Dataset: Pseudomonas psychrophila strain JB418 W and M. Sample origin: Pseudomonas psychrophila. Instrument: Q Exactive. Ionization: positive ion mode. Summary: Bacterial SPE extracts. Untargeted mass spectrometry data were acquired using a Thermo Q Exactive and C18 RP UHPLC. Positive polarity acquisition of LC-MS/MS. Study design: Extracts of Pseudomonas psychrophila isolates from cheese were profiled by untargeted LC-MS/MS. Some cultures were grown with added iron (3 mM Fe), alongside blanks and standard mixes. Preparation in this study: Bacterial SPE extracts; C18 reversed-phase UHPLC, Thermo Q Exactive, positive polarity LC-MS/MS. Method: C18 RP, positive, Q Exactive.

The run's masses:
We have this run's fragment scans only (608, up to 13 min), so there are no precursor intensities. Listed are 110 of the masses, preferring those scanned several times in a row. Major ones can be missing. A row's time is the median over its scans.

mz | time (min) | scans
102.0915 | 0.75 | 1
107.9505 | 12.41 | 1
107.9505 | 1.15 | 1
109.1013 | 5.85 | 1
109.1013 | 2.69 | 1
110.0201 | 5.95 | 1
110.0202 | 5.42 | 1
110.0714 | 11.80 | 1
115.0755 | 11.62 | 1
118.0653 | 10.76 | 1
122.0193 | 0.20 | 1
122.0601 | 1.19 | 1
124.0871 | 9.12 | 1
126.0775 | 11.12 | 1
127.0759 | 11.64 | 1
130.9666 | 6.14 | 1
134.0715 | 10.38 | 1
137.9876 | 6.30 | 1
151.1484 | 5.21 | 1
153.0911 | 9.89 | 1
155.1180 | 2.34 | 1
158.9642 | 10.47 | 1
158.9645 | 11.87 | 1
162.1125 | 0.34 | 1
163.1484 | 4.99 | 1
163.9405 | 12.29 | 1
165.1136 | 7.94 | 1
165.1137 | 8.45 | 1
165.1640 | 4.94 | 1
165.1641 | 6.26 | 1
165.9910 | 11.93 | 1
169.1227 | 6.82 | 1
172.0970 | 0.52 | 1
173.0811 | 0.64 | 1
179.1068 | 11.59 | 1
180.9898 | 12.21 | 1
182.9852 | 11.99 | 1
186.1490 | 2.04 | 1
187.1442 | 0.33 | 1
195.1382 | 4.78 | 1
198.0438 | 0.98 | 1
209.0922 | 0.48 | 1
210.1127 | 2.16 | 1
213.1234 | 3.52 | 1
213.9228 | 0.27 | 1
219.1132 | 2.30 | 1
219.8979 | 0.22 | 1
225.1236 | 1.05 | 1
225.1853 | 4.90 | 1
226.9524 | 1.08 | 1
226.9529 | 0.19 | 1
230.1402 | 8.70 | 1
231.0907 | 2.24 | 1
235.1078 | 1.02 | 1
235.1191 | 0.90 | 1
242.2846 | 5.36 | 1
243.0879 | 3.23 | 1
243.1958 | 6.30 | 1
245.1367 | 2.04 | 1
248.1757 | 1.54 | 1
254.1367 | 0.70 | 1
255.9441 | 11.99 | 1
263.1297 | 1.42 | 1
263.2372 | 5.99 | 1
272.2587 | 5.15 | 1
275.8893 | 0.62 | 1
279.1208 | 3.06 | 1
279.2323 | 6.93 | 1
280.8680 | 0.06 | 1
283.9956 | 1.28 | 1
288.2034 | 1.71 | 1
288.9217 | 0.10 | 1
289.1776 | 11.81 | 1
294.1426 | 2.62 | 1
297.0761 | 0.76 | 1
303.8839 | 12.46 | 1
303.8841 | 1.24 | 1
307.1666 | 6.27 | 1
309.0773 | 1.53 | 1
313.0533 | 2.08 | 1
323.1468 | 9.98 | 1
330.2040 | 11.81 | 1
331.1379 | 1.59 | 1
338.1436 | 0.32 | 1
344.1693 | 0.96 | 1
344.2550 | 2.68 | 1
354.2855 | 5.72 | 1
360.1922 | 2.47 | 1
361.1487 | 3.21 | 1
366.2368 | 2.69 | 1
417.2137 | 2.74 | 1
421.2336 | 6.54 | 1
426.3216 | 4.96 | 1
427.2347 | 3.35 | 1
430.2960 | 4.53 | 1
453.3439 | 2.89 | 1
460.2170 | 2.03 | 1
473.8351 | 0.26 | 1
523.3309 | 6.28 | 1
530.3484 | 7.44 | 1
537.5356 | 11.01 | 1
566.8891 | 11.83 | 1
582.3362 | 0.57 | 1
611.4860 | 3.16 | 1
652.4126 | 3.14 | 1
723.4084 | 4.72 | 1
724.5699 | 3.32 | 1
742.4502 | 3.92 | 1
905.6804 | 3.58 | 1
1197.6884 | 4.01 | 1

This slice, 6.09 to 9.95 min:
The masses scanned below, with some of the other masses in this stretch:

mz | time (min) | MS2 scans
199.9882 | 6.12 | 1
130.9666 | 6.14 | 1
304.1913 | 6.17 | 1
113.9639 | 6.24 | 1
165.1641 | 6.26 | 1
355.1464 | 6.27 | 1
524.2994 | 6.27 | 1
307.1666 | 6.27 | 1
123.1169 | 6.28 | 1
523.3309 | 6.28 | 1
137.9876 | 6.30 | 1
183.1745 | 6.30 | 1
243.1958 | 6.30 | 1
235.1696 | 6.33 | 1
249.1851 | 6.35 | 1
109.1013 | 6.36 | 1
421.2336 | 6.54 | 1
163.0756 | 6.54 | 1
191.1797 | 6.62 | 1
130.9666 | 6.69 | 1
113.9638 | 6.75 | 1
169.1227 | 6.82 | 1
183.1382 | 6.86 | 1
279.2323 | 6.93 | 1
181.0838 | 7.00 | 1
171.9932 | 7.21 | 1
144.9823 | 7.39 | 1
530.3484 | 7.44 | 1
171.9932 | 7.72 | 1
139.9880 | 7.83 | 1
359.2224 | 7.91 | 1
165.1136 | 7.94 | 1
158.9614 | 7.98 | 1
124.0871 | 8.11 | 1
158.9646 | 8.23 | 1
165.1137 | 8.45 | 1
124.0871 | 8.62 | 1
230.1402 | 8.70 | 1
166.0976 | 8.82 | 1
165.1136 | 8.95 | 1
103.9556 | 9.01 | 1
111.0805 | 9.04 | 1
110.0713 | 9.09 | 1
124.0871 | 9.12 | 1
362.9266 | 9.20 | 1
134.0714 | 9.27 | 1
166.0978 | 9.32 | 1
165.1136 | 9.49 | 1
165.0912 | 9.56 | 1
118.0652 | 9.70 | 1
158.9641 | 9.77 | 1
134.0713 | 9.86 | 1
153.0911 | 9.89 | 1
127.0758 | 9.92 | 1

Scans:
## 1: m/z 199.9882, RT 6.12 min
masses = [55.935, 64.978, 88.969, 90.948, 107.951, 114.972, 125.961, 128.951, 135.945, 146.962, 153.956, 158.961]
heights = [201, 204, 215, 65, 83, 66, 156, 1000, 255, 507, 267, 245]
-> Likely inorganic or metal-containing ion.

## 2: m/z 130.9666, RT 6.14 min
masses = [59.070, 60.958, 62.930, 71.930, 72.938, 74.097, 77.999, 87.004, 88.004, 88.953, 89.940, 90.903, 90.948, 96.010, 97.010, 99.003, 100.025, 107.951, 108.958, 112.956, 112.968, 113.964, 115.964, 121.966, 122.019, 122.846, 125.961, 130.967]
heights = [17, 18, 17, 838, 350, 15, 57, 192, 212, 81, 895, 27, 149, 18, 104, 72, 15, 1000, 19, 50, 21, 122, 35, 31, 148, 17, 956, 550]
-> Probably not a sample metabolite as such: iron adduct ion, FeC2H5NO2+.

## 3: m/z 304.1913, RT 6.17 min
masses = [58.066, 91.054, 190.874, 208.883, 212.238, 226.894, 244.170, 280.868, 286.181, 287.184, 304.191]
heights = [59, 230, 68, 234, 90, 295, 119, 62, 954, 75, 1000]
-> Mass differences fit H2O to 286.181, C2H4O2 to 244.170. Low-mass fragments fit 91.054 C7H7+. Often a marker: 91.054 (benzyl or tropylium); isomers are possible. No formula scored well. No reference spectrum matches.

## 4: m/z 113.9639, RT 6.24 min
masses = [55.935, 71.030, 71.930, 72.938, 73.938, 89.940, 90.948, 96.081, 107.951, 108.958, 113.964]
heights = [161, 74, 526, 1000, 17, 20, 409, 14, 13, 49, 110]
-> Likely inorganic or metal-containing ion.

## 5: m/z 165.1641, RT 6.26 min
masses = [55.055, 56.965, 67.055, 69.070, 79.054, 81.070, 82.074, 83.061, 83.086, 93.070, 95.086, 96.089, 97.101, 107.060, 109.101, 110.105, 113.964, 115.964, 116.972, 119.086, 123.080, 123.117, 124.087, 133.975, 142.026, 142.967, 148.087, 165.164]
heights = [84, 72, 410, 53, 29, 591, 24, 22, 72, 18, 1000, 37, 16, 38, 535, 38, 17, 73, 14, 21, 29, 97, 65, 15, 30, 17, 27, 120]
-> Ion formula C12H21+; adduct and structure open.
Candidates for C12H22O [M+H-H2O]+, with the chance of each:
  Geosmin, CC1CCCC2(C)CCCCC12O: 0.06
  dodeca-3,5-dien-2-ol, CCCCCCC=CC=CC(C)O: 0.06
  CCC=CC=CC(O)CCCCC (in silico): 0.03
  something else: 0.85
Assigned peaks:
  55.055 = C4H7+
  67.055 = C5H7+ (C7H14 lost)
  69.070 = C5H9+ (C7H12 lost)
  81.070 = C6H9+ (C6H12 lost)
  83.086 = C6H11+ (C6H10 lost)
  95.086 = C7H11+ (C5H10 lost)
  109.101 = C8H13+ (C4H8 lost)
  123.117 = C9H15+ (C3H6 lost)
  165.164 = precursor

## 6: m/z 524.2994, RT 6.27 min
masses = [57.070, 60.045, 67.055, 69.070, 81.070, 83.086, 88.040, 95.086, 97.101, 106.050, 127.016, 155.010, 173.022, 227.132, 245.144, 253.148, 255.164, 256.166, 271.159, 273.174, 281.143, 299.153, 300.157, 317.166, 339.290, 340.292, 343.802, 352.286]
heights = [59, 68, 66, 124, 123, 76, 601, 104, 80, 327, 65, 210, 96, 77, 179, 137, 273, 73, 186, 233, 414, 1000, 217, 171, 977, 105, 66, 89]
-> Ion formula C24H47NO9P+; adduct and structure open.

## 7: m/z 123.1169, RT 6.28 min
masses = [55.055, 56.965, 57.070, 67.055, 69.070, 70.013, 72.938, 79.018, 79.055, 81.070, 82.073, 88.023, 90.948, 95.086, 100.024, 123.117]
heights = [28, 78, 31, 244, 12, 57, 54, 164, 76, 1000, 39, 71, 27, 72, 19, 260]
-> Ion formula C9H15+; adduct and structure open.
Assigned peaks:
  67.055 = C5H7+ (C4H8 lost)
  79.055 = C6H7+ (C3H8 lost)
  81.070 = C6H9+ (C3H6 lost)
  95.086 = C7H11+ (C2H4 lost)
  123.117 = precursor

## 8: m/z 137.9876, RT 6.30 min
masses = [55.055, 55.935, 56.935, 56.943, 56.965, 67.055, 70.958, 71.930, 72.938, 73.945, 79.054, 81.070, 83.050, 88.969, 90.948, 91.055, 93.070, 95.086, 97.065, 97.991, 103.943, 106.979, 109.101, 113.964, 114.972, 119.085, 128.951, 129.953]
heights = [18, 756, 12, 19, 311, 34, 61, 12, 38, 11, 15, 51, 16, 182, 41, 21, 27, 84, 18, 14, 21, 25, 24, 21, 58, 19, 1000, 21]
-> Likely inorganic or metal-containing ion.

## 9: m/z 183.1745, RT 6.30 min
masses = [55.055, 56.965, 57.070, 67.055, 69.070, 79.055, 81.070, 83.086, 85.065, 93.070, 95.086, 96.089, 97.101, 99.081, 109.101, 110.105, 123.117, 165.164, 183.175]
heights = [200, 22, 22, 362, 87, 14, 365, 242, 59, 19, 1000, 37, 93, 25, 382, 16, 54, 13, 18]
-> Ion formula C12H23O+; adduct and structure open.
Assigned peaks:
  55.055 = C4H7+
  67.055 = C5H7+
  69.070 = C5H9+
  81.070 = C6H9+
  83.086 = C6H11+
  85.065 = C5H9O+ (C7H14 lost)
  95.086 = C7H11+ (C5H12O lost)
  97.101 = C7H13+ (C5H10O lost)
  109.101 = C8H13+ (C4H10O lost)
  123.117 = C9H15+ (C3H8O lost)
  183.175 = precursor

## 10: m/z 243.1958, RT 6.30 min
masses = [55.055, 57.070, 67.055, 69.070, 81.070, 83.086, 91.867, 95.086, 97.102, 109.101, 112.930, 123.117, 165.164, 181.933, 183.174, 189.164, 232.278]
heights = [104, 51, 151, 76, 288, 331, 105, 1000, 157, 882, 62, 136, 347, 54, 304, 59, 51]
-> Ion formula C14H27O3+; adduct and structure open.
Candidates for C14H26O3 [M+H]+, with the chance of each:
  [(Z)-12-hydroxydodec-9-enyl] acetate, CC(=O)OCCCCCCCCC=CCCO: 0.15
  something else: 0.85
Assigned peaks:
  55.055 = C4H7+
  57.070 = C4H9+
  67.055 = C5H7+
  69.070 = C5H9+
  81.070 = C6H9+
  83.086 = C6H11+
  95.086 = C7H11+
  97.102 = C7H13+
  109.101 = C8H13+
  123.117 = C9H15+
  165.164 = C12H21+ (C2H6O3 lost)
  183.174 = C12H23O+ (C2H4O2 lost)
  189.164 = C14H21+ (3 H2O lost)

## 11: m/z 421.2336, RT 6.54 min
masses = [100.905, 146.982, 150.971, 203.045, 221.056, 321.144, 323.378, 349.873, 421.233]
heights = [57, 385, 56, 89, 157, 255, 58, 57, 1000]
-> Likely formula C18H39O7P ([M+Na]+, ion C18H39NaO7P+). Likely class: Organic phosphoric acids and derivatives.
Candidates for C18H39O7P [M+Na]+, with the chance of each:
  Tri(butoxyethyl)phosphate, CCCCOCCOP(=O)(OCCOCCCC)OCCOCCCC: 0.17
  something else: 0.83
Assigned peaks:
  146.982 = C2H5NaO4P+
  203.045 = C6H13NaO4P+
  221.056 = C6H15NaO5P+
  321.144 = C12H27NaO6P+
  421.233 = precursor

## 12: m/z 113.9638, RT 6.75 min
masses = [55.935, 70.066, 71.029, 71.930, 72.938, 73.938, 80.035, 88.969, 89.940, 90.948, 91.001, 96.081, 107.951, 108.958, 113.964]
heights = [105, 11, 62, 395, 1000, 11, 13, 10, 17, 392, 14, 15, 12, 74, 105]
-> Likely inorganic or metal-containing ion.

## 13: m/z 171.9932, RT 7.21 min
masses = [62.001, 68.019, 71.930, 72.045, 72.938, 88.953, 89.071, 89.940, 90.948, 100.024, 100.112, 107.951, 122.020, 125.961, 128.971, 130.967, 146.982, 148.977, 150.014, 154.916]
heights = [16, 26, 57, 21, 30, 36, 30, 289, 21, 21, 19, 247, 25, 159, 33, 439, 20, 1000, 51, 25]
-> Likely inorganic or metal-containing ion.

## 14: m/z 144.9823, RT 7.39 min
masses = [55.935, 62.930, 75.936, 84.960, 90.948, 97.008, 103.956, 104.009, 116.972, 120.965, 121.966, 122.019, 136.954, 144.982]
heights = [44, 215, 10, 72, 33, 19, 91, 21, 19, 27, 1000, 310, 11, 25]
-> Likely inorganic or metal-containing ion.

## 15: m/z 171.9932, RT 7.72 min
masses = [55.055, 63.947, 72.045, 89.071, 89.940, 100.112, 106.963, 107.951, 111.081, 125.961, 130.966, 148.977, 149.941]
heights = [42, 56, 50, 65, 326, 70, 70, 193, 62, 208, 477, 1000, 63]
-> Likely inorganic or metal-containing ion.

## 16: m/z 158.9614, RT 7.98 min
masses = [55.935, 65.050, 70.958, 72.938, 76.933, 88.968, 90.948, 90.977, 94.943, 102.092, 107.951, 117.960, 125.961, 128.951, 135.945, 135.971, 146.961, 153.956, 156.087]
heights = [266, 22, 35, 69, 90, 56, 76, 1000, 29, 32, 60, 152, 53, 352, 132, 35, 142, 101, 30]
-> Likely salt cluster ion.

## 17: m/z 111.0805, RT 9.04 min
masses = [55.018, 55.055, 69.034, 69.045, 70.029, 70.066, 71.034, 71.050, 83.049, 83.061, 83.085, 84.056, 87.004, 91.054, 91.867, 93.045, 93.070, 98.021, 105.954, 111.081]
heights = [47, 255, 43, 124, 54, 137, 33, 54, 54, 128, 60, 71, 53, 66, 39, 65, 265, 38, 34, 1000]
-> Mass differences fit H2O to 93.070, CO to 83.085, C2H4 to 83.049, C4H8 to 55.018. Low-mass fragments fit 93.070 C7H9+, 84.056 C3H6N3+, 83.085 C6H11+, 83.061 C4H7N2+, 83.049 C5H7O+, 71.050 C4H7O+, 70.066 C4H8N+, 69.045 C3H5N2+, 69.034 C4H5O+, 55.018 C3H3O+. Often a marker: 70.066 (proline immonium); isomers are possible. No formula scored well. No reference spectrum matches.

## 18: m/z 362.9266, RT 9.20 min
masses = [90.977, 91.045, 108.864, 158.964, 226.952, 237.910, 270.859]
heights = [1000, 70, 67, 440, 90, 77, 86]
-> Likely salt cluster ion.

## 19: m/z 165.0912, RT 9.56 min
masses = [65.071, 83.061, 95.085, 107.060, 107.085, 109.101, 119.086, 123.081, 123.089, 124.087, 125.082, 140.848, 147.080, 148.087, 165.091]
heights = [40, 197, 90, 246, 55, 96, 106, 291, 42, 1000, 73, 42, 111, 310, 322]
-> Ion formula C10H13O2+; adduct and structure open.

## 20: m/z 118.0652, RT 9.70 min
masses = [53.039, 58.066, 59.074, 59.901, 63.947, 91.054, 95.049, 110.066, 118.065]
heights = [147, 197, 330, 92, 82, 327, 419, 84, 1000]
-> Ion formula C8H8N+; adduct and structure open.

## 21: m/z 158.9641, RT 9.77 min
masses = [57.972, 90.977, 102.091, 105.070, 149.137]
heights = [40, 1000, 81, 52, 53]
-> Likely salt cluster ion.

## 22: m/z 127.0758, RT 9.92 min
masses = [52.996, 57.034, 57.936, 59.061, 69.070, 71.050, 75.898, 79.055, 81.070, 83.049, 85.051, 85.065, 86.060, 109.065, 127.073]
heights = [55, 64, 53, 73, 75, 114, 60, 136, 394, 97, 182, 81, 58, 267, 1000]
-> Mass differences fit H2O to 109.065, C2H2O to 85.065, CH2O2 to 81.070. Low-mass fragments fit 109.065 C7H9O+, 85.065 C5H9O+, 83.049 C5H7O+, 81.070 C6H9+, 79.055 C6H7+, 71.050 C4H7O+, 69.070 C5H9+, 59.061 C2H7N2+, 57.034 C3H5O+. No formula scored well. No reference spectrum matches.

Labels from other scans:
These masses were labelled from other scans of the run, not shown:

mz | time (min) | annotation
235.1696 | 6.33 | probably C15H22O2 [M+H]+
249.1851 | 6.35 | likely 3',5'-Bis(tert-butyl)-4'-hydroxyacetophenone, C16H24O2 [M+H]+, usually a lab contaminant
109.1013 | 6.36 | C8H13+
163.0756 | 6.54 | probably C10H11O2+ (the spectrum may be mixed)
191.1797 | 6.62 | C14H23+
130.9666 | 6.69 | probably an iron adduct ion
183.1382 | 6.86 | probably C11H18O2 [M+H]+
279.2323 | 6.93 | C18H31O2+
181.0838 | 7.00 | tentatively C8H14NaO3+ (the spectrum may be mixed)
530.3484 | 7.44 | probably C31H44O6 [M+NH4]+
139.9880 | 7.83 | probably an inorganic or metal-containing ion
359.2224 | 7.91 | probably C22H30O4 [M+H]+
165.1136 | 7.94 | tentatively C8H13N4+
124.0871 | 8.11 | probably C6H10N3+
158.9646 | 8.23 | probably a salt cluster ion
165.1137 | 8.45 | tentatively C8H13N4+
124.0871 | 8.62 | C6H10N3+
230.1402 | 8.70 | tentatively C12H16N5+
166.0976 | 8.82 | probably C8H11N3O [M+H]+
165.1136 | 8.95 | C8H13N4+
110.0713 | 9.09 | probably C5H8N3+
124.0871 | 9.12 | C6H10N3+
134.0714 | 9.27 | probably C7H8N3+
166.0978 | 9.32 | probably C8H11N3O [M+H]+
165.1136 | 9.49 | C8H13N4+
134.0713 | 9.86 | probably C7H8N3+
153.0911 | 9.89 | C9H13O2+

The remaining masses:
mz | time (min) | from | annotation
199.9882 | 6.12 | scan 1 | probably an inorganic or metal-containing ion
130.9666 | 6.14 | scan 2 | probably an iron adduct ion
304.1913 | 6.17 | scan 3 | unknown
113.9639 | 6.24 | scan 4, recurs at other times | probably an inorganic or metal-containing ion (perhaps background, or a peak's tail)
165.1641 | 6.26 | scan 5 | C12H21+
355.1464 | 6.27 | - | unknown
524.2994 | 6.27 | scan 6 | probably C24H47NO9P+
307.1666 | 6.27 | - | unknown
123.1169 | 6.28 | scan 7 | C9H15+
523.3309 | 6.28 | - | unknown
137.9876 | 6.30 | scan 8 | probably an inorganic or metal-containing ion
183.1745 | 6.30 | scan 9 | C12H23O+
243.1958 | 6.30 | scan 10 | C14H27O3+
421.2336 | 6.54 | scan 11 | probably C18H39O7P [M+Na]+
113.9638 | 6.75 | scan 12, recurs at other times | probably an inorganic or metal-containing ion (perhaps background, or a peak's tail)
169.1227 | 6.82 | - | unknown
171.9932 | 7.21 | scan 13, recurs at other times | probably an inorganic or metal-containing ion (perhaps background, or a peak's tail)
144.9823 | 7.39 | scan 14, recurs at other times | probably an inorganic or metal-containing ion (perhaps background, or a peak's tail)
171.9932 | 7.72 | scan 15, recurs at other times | probably an inorganic or metal-containing ion (perhaps background, or a peak's tail)
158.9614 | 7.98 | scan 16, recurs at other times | probably a salt cluster ion (perhaps background, or a peak's tail)
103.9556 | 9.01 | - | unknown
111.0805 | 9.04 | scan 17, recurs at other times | unknown (perhaps background, or a peak's tail)
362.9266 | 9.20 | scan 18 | probably a salt cluster ion
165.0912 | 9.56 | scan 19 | probably C10H13O2+
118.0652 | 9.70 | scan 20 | probably C8H8N+
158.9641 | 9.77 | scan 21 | probably a salt cluster ion
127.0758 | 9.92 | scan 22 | unknown